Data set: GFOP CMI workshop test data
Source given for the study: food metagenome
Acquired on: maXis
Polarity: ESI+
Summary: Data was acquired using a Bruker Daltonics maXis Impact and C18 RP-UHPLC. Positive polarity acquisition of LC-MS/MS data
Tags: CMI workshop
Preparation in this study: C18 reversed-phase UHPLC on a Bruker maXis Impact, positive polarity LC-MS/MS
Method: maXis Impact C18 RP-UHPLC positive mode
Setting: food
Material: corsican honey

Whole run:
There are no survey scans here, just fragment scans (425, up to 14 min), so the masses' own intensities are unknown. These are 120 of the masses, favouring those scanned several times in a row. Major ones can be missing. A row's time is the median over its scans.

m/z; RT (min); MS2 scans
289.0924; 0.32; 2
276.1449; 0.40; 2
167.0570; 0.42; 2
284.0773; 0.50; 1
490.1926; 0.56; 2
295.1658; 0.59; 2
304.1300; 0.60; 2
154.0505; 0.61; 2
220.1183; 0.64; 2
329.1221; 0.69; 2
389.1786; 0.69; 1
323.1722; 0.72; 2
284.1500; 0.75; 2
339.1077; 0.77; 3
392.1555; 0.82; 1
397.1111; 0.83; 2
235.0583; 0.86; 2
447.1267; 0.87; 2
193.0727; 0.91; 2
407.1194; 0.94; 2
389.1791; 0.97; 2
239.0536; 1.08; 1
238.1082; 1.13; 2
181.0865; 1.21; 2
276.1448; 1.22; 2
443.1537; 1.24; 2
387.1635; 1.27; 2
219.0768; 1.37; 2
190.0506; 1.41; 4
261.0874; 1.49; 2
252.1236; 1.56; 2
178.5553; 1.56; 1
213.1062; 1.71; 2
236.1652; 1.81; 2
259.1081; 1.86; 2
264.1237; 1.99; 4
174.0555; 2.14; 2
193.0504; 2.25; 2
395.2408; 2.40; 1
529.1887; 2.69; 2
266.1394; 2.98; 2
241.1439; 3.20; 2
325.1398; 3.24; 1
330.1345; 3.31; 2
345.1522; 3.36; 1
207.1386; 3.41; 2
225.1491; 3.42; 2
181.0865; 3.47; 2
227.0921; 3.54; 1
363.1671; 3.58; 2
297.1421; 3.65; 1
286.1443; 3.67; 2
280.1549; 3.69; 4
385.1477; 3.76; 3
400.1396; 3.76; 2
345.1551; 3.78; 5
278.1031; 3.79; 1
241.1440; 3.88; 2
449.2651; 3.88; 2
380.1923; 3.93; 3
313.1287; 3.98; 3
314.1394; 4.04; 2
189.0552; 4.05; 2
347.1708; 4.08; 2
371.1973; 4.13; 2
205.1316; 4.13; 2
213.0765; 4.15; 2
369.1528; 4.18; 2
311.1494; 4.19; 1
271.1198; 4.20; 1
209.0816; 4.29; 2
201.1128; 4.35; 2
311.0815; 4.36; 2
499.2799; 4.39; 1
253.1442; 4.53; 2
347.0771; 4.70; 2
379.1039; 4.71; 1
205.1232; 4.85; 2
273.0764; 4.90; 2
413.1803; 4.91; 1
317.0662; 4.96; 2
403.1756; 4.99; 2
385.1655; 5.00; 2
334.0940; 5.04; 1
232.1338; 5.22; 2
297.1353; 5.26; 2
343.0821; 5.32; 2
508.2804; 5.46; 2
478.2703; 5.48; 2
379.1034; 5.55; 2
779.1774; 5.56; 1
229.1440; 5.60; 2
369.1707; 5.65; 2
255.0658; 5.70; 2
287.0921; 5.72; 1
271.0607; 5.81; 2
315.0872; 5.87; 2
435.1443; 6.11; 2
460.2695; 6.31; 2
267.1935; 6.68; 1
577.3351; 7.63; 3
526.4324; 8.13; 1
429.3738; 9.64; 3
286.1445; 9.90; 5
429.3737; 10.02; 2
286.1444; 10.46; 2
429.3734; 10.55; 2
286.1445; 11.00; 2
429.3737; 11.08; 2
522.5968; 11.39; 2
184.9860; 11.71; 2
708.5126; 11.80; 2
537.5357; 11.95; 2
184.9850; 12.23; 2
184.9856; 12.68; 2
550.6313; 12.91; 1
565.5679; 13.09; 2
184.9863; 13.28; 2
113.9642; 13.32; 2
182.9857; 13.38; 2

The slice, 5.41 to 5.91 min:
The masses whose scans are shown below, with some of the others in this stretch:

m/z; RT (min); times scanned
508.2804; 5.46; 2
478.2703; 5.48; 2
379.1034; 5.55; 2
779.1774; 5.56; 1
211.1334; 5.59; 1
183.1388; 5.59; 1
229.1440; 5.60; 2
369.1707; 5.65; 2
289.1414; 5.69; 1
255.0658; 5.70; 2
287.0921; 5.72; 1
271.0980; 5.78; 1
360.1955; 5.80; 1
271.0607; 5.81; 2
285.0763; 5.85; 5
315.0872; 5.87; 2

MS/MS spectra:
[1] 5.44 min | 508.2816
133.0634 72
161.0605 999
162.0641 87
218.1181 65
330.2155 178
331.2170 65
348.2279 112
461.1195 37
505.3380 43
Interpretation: Best ion formula, uncertain: C29H38N3O5+. Estimated probability 0.64.
Peak formulas, by exact mass:
  161.0605 = C10H9O2+
  218.1181 = C13H16NO2+

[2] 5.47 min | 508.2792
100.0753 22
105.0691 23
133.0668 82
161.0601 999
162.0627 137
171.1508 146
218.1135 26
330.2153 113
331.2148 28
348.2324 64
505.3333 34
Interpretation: Best ion formula, uncertain: C29H38N3O5+. Estimated probability 0.64.
Peak formulas, by exact mass:
  161.0601 = C10H9O2+
  171.1508 = C9H19N2O+
  348.2324 = C24H30NO+

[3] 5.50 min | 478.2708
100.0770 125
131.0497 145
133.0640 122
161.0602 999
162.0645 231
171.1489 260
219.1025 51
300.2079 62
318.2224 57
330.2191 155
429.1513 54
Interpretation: Candidate ion formulas, none certain: C28H36N3O4+ 0.40.

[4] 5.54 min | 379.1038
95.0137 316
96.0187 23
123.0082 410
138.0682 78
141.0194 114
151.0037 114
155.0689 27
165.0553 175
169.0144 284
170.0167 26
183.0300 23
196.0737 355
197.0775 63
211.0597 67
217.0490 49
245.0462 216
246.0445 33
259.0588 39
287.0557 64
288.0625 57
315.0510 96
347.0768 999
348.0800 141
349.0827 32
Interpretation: Small ions: 141.0194 C6H5O4+, 95.0137 C5H3O2+.

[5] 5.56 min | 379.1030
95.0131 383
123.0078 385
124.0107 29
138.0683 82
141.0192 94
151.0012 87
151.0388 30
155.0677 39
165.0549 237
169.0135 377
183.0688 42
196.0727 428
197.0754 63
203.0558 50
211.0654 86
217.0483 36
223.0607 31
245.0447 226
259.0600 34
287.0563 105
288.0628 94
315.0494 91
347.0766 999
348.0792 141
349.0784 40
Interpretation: Losses from the precursor: CH4O to 347.0766. Small ions: 141.0192 C6H5O4+, 95.0131 C5H3O2+.

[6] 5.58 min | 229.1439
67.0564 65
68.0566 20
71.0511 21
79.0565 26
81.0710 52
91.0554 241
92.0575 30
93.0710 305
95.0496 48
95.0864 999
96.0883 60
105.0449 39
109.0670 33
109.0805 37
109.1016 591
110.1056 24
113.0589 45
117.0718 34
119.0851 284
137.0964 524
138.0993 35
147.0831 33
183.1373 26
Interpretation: Ion formula C12H21O4+; adduct and structure open. Another ion of the same compound would help confirm this. Estimated probability 0.98.
Peak formulas, by exact mass:
  81.0710 = C6H9+
  91.0554 = C7H7+
  93.0710 = C7H9+
  95.0496 = C6H7O+
  95.0864 = C7H11+
  109.1016 = C8H13+
  119.0851 = C9H11+
  137.0964 = C9H13O+ loss of C3H8O3

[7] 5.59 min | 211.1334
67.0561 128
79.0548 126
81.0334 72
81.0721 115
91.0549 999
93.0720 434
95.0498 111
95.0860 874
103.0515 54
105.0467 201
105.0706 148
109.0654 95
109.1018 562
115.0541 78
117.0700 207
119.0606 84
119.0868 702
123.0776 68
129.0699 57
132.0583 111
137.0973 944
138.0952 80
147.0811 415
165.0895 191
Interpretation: Ion formula C12H19O3+; adduct and structure open. Estimated probability 1.00.
Peak formulas, by exact mass:
  79.0548 = C6H7+
  81.0334 = C5H5O+
  91.0549 = C7H7+
  95.0498 = C6H7O+
  95.0860 = C7H11+
  105.0706 = C8H9+
  109.0654 = C7H9O+
  109.1018 = C8H13+
  115.0541 = C9H7+
  117.0700 = C9H9+
  119.0868 = C9H11+ loss of C3H8O3
  129.0699 = C10H9+
  132.0583 = C9H8O+•
  137.0973 = C9H13O+ loss of C3H6O2
  147.0811 = C10H11O+

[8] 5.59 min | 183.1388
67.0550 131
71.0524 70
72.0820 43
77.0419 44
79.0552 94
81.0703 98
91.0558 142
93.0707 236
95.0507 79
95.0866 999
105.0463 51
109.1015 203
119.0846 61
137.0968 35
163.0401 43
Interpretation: Ion formula C11H19O2+; adduct and structure open. Estimated probability 1.00.
Peak formulas, by exact mass:
  67.0550 = C5H7+
  79.0552 = C6H7+
  81.0703 = C6H9+
  93.0707 = C7H9+ loss of C4H10O2
  95.0866 = C7H11+ loss of C4H8O2
  109.1015 = C8H13+ loss of C3H6O2

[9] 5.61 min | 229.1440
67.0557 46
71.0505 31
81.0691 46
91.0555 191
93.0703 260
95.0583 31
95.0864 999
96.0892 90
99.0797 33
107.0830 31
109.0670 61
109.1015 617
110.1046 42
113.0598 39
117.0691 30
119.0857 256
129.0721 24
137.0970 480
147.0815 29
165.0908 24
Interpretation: Likely formula C12H20O4 ([M+H]+, ion C12H21O4+). Estimated probability 0.97.
Peak formulas, by exact mass:
  91.0555 = C7H7+
  93.0703 = C7H9+
  95.0864 = C7H11+
  109.1015 = C8H13+
  119.0857 = C9H11+
  137.0970 = C9H13O+ loss of C3H8O3

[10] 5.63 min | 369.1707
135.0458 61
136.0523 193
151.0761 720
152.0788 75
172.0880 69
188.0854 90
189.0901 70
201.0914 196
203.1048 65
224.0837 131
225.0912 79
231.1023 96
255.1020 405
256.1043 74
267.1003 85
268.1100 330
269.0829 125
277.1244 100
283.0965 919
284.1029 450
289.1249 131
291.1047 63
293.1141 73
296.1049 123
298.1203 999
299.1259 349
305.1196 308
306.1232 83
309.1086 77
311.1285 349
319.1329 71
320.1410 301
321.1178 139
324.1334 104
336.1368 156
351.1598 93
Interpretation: [M+H-H2O]+ of C22H26O6; best candidate, uncertain: eudesmin, COc1ccc(C2OCC3C(c4ccc(OC)c(OC)c4)OCC23)cc1OC. Estimated probability 0.54. Likely class: Furanoid lignans.
Possible structures for C22H26O6 [M+H-H2O]+ (probability):
  eudesmin, COc1ccc(C2OCC3C(c4ccc(OC)c(OC)c4)OCC23)cc1OC, p=54%
  not listed, p=46%
Peak formulas, by exact mass:
  136.0523 = C8H8O2+•
  151.0761 = C9H11O2+
  201.0914 = C13H13O2+
  224.0837 = C15H12O2+•
  225.0912 = C15H13O2+
  231.1023 = C14H15O3+
  255.1020 = C16H15O3+
  268.1100 = C17H16O3+•
  269.0829 = C16H13O4+
  277.1244 = C19H17O2+ loss of C3H8O3
  296.1049 = C18H16O4+•
  298.1203 = C18H18O4+•
  305.1196 = C20H17O3+
  311.1285 = C19H19O4+ loss of C3H6O
  320.1410 = C21H20O3+•
  336.1368 = C21H20O4+•
  351.1598 = C22H23O4+ loss of H2O

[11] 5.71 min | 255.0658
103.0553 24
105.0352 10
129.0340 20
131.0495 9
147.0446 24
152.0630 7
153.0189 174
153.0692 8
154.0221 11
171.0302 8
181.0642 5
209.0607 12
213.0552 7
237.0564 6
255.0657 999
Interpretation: Level 2: Chrysin | C15H10O4 | [M+H]+ | O=c1cc(-c2ccccc2)oc2cc(O)cc(O)c12 The spectrum does not separate it from 7,4'-Dihydroxyflavone (O=c1cc(-c2ccc(O)cc2)oc2cc(O)ccc12). Belongs to Phenylpropanoids and polyketides > Flavonoids.
Peak formulas, by exact mass:
  103.0553 = C8H7+
  129.0340 = C9H5O+
  147.0446 = C9H7O2+
  153.0189 = C7H5O4+
  209.0607 = C14H9O2+ loss of CH2O2
  213.0552 = C13H9O3+ loss of C2H2O
  237.0564 = C15H9O3+ loss of H2O
  255.0657 = precursor

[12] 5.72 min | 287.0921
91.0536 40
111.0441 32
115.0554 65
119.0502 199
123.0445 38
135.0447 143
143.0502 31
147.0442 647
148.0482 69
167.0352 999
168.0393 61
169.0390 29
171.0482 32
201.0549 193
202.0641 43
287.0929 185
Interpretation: Likely formula C16H14O5 ([M+H]+, ion C16H15O5+). Estimated probability 0.92.
Possible structures for C16H14O5 [M+H]+ (probability):
  Sakuranetin, COc1cc(O)c2c(c1)OC(c1ccc(O)cc1)CC2=O, p=24%
  Helichrysetin, COc1cc(O)cc(O)c1C(=O)C=Cc1ccc(O)cc1, p=3%
  not listed, p=73%
Peak formulas, by exact mass:
  91.0536 = C7H7+
  115.0554 = C9H7+
  119.0502 = C8H7O+
  135.0447 = C8H7O2+
  147.0442 = C9H7O2+
  167.0352 = C8H7O4+
  201.0549 = C12H9O3+ loss of C4H6O2
  287.0929 = precursor

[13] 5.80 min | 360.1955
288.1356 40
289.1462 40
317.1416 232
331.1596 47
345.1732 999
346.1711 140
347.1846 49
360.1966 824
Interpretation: Candidate ion formulas, none certain: C24H26NO2+ 0.23.

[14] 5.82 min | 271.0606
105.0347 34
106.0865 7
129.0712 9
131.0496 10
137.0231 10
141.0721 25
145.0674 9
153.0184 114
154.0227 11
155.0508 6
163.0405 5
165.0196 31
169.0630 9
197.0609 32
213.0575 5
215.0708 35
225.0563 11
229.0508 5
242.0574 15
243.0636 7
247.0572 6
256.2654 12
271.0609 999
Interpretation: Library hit: Galangin; C15H10O5; [M+H]+; O=c1c(O)c(-c2ccccc2)oc2cc(O)cc(O)c12. Regioisomers cannot be ruled out by MS2. Compound class: Phenylpropanoids and polyketides > Flavonoids.
Peak formulas, by exact mass:
  105.0347 = C7H5O+
  131.0496 = C9H7O+
  137.0231 = C7H5O3+
  153.0184 = C7H5O4+
  165.0196 = C8H5O4+
  197.0609 = C13H9O2+ loss of C2H2O3
  215.0708 = C13H11O3+ loss of C2O2
  225.0563 = C14H9O3+ loss of CH2O2
  242.0574 = C14H10O4+•
  271.0609 = precursor

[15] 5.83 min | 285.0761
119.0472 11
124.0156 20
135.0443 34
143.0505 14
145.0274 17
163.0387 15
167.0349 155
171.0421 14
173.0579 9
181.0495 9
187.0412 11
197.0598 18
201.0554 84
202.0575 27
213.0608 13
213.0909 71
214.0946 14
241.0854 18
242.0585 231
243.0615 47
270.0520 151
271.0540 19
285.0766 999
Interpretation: [M+H]+ of C16H12O5; a weak lead is Genkwanin, COc1cc(O)c2c(=O)cc(-c3ccc(O)cc3)oc2c1 or something close to it. Estimated probability 0.66.
Possible structures for C16H12O5 [M+H]+ (probability):
  Genkwanin, COc1cc(O)c2c(=O)cc(-c3ccc(O)cc3)oc2c1, p=25%
  Prunetin, COc1cc(O)c2c(=O)c(-c3ccc(O)cc3)coc2c1, p=4%
  not listed, p=71%
Peak formulas, by exact mass:
  135.0443 = C8H7O2+
  143.0505 = C10H7O+
  163.0387 = C9H7O3+
  167.0349 = C8H7O4+
  197.0598 = C13H9O2+ loss of C3H4O3
  201.0554 = C12H9O3+ loss of C4H4O2
  242.0585 = C14H10O4+•
  285.0766 = precursor

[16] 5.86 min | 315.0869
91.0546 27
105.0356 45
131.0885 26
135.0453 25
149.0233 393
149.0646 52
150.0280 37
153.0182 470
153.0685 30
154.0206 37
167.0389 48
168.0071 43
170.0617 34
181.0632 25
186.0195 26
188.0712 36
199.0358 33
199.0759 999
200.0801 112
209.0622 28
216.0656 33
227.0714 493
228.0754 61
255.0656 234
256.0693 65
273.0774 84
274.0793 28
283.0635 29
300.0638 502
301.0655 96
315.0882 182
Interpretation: Likely CC(=O)OC1C(=O)c2c(O)cc(O)cc2OC1c1ccccc1 (C17H14O6, [M+H]+). Estimated probability 0.83.
Possible structures for C17H14O6 [M+H]+ (probability):
  CC(=O)OC1C(=O)c2c(O)cc(O)cc2OC1c1ccccc1, p=83%
  not listed, p=17%
Peak formulas, by exact mass:
  149.0233 = C8H5O3+
  153.0182 = C7H5O4+
  199.0759 = C13H11O2+
  227.0714 = C14H11O3+ loss of C3H4O3
  255.0656 = C15H11O4+ (piece *C1C(=O)c2c(O)cc(O)cc2OC1c1ccccc1)
  273.0774 = C15H13O5+ loss of C2H2O
  300.0638 = C16H12O6+•
  315.0882 = precursor

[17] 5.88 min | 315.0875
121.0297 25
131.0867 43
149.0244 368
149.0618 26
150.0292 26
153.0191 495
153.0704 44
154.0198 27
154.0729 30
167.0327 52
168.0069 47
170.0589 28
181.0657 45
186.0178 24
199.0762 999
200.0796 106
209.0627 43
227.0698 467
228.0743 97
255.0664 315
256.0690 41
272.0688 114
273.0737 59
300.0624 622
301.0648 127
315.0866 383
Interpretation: Likely CC(=O)OC1C(=O)c2c(O)cc(O)cc2OC1c1ccccc1 (C17H14O6, [M+H]+). Estimated probability 0.82.
Possible structures for C17H14O6 [M+H]+ (probability):
  CC(=O)OC1C(=O)c2c(O)cc(O)cc2OC1c1ccccc1, p=82%
  not listed, p=18%
Peak formulas, by exact mass:
  131.0867 = C10H11+
  149.0244 = C8H5O3+
  153.0191 = C7H5O4+
  153.0704 = C12H9+
  181.0657 = C13H9O+
  199.0762 = C13H11O2+
  255.0664 = C15H11O4+ (piece *C1C(=O)c2c(O)cc(O)cc2OC1c1ccccc1)
  272.0688 = C15H12O5+•
  315.0866 = precursor

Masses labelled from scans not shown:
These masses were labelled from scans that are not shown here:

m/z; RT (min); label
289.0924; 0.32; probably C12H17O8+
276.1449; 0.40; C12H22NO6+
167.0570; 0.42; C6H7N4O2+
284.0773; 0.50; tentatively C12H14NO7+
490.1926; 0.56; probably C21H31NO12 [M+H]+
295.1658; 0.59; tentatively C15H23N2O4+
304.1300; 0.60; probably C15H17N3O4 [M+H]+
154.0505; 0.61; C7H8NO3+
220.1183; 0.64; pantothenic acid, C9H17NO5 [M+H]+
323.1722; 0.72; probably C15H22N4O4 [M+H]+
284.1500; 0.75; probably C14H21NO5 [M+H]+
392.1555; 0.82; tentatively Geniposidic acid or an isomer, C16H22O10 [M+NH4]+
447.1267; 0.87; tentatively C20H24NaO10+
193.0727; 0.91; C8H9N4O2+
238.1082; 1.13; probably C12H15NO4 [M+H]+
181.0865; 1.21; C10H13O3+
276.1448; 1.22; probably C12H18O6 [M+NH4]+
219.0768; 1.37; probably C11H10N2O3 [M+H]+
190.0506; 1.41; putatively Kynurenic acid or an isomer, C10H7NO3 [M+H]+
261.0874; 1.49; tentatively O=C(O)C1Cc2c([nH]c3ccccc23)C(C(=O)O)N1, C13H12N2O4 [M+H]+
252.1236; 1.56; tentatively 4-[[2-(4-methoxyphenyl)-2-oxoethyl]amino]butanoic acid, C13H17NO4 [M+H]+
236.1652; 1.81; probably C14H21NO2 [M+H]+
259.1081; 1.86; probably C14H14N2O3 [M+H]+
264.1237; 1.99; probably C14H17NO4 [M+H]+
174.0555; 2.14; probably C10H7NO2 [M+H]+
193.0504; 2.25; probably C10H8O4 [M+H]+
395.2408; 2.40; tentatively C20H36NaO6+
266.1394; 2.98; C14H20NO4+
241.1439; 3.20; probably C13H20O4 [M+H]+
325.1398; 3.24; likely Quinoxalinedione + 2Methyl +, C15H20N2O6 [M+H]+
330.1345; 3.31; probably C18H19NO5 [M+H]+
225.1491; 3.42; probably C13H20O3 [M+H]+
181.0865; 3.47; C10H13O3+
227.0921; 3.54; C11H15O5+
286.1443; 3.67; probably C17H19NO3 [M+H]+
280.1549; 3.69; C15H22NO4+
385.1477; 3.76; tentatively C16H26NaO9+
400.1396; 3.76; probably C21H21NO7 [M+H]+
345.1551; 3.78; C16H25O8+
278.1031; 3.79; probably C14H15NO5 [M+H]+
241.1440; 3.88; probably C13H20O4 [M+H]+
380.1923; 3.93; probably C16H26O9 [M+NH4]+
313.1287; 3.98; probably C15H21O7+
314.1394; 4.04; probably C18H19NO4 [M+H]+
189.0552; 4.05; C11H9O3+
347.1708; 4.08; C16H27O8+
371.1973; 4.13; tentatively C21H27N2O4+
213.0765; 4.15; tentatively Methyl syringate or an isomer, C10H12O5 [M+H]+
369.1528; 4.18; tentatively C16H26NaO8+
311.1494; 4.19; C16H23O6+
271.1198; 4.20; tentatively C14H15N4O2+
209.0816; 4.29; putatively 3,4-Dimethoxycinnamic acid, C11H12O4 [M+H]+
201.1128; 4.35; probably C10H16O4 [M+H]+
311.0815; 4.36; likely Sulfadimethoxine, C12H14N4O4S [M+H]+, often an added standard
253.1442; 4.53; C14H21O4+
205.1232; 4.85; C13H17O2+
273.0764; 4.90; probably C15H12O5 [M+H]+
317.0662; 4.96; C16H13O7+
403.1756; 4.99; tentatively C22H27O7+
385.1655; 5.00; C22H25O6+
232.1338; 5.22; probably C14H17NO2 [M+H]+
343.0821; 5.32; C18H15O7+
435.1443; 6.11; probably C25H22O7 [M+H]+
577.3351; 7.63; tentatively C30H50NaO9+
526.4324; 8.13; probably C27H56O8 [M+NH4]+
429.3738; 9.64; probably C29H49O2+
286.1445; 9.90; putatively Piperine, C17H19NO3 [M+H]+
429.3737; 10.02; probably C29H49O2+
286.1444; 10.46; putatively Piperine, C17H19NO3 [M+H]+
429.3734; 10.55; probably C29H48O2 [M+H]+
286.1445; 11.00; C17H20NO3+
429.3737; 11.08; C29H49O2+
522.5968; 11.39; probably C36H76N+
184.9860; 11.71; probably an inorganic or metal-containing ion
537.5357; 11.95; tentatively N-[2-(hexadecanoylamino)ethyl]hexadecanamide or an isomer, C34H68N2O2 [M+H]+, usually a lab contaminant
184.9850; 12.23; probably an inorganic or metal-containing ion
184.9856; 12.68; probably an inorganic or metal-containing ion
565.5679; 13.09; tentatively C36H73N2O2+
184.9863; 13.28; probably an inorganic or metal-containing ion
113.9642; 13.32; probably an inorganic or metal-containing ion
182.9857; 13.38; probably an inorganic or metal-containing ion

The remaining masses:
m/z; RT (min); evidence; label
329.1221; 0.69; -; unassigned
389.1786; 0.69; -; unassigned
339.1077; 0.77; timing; probably [M+H-2H2O]+ of the molecule that gives 392.1555 (tentatively Geniposidic acid or an isomer)
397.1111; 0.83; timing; probably [M+Na]+ of the molecule that gives 392.1555 (tentatively Geniposidic acid or an isomer)
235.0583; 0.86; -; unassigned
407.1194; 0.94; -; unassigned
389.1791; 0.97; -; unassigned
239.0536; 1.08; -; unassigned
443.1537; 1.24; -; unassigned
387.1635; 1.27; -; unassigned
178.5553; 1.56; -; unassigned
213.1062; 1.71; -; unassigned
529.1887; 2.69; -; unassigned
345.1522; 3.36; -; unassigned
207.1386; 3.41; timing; probably [M+H-H2O]+ of the molecule that gives 225.1491 (C13H20O3)
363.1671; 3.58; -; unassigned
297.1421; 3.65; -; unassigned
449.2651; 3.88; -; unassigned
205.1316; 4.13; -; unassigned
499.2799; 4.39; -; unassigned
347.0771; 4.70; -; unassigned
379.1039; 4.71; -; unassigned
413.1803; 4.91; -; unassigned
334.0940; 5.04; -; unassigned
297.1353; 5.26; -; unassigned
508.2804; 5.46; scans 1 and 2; tentatively C29H38N3O5+
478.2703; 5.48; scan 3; unassigned
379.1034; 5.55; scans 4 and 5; unassigned
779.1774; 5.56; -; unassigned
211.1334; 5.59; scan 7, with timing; probably [M+H-H2O]+ of the molecule that gives 229.1440 (C12H20O4)
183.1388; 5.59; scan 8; C11H19O2+
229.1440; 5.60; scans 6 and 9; probably C12H20O4 [M+H]+
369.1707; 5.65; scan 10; tentatively eudesmin, C22H26O6 [M+H-H2O]+
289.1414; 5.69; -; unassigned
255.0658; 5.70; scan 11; putatively Chrysin or an isomer, C15H10O4 [M+H]+
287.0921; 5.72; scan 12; probably C16H14O5 [M+H]+
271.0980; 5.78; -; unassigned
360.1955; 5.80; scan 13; unassigned
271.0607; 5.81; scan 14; putatively Galangin, C15H10O5 [M+H]+
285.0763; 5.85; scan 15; tentatively Genkwanin or an isomer, C16H12O5 [M+H]+
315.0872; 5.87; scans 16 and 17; likely CC(=O)OC1C(=O)c2c(O)cc(O)cc2OC1c1ccccc1, C17H14O6 [M+H]+
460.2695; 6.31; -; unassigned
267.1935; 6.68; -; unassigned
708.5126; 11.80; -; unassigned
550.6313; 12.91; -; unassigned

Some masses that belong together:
- At 0.82 min, 3 masses probably come from one molecule, tentatively Geniposidic acid or an isomer (C16H22O10): 392.1555 [M+NH4]+, 397.1111 [M+Na]+ and 339.1077 [M+H-2H2O]+.
- At 3.42 min, 2 masses probably come from one molecule, C13H20O3: 225.1491 [M+H]+ and 207.1386 [M+H-H2O]+.
- At 5.60 min, 2 masses probably come from one molecule, C12H20O4: 229.1440 [M+H]+ and 211.1334 [M+H-H2O]+.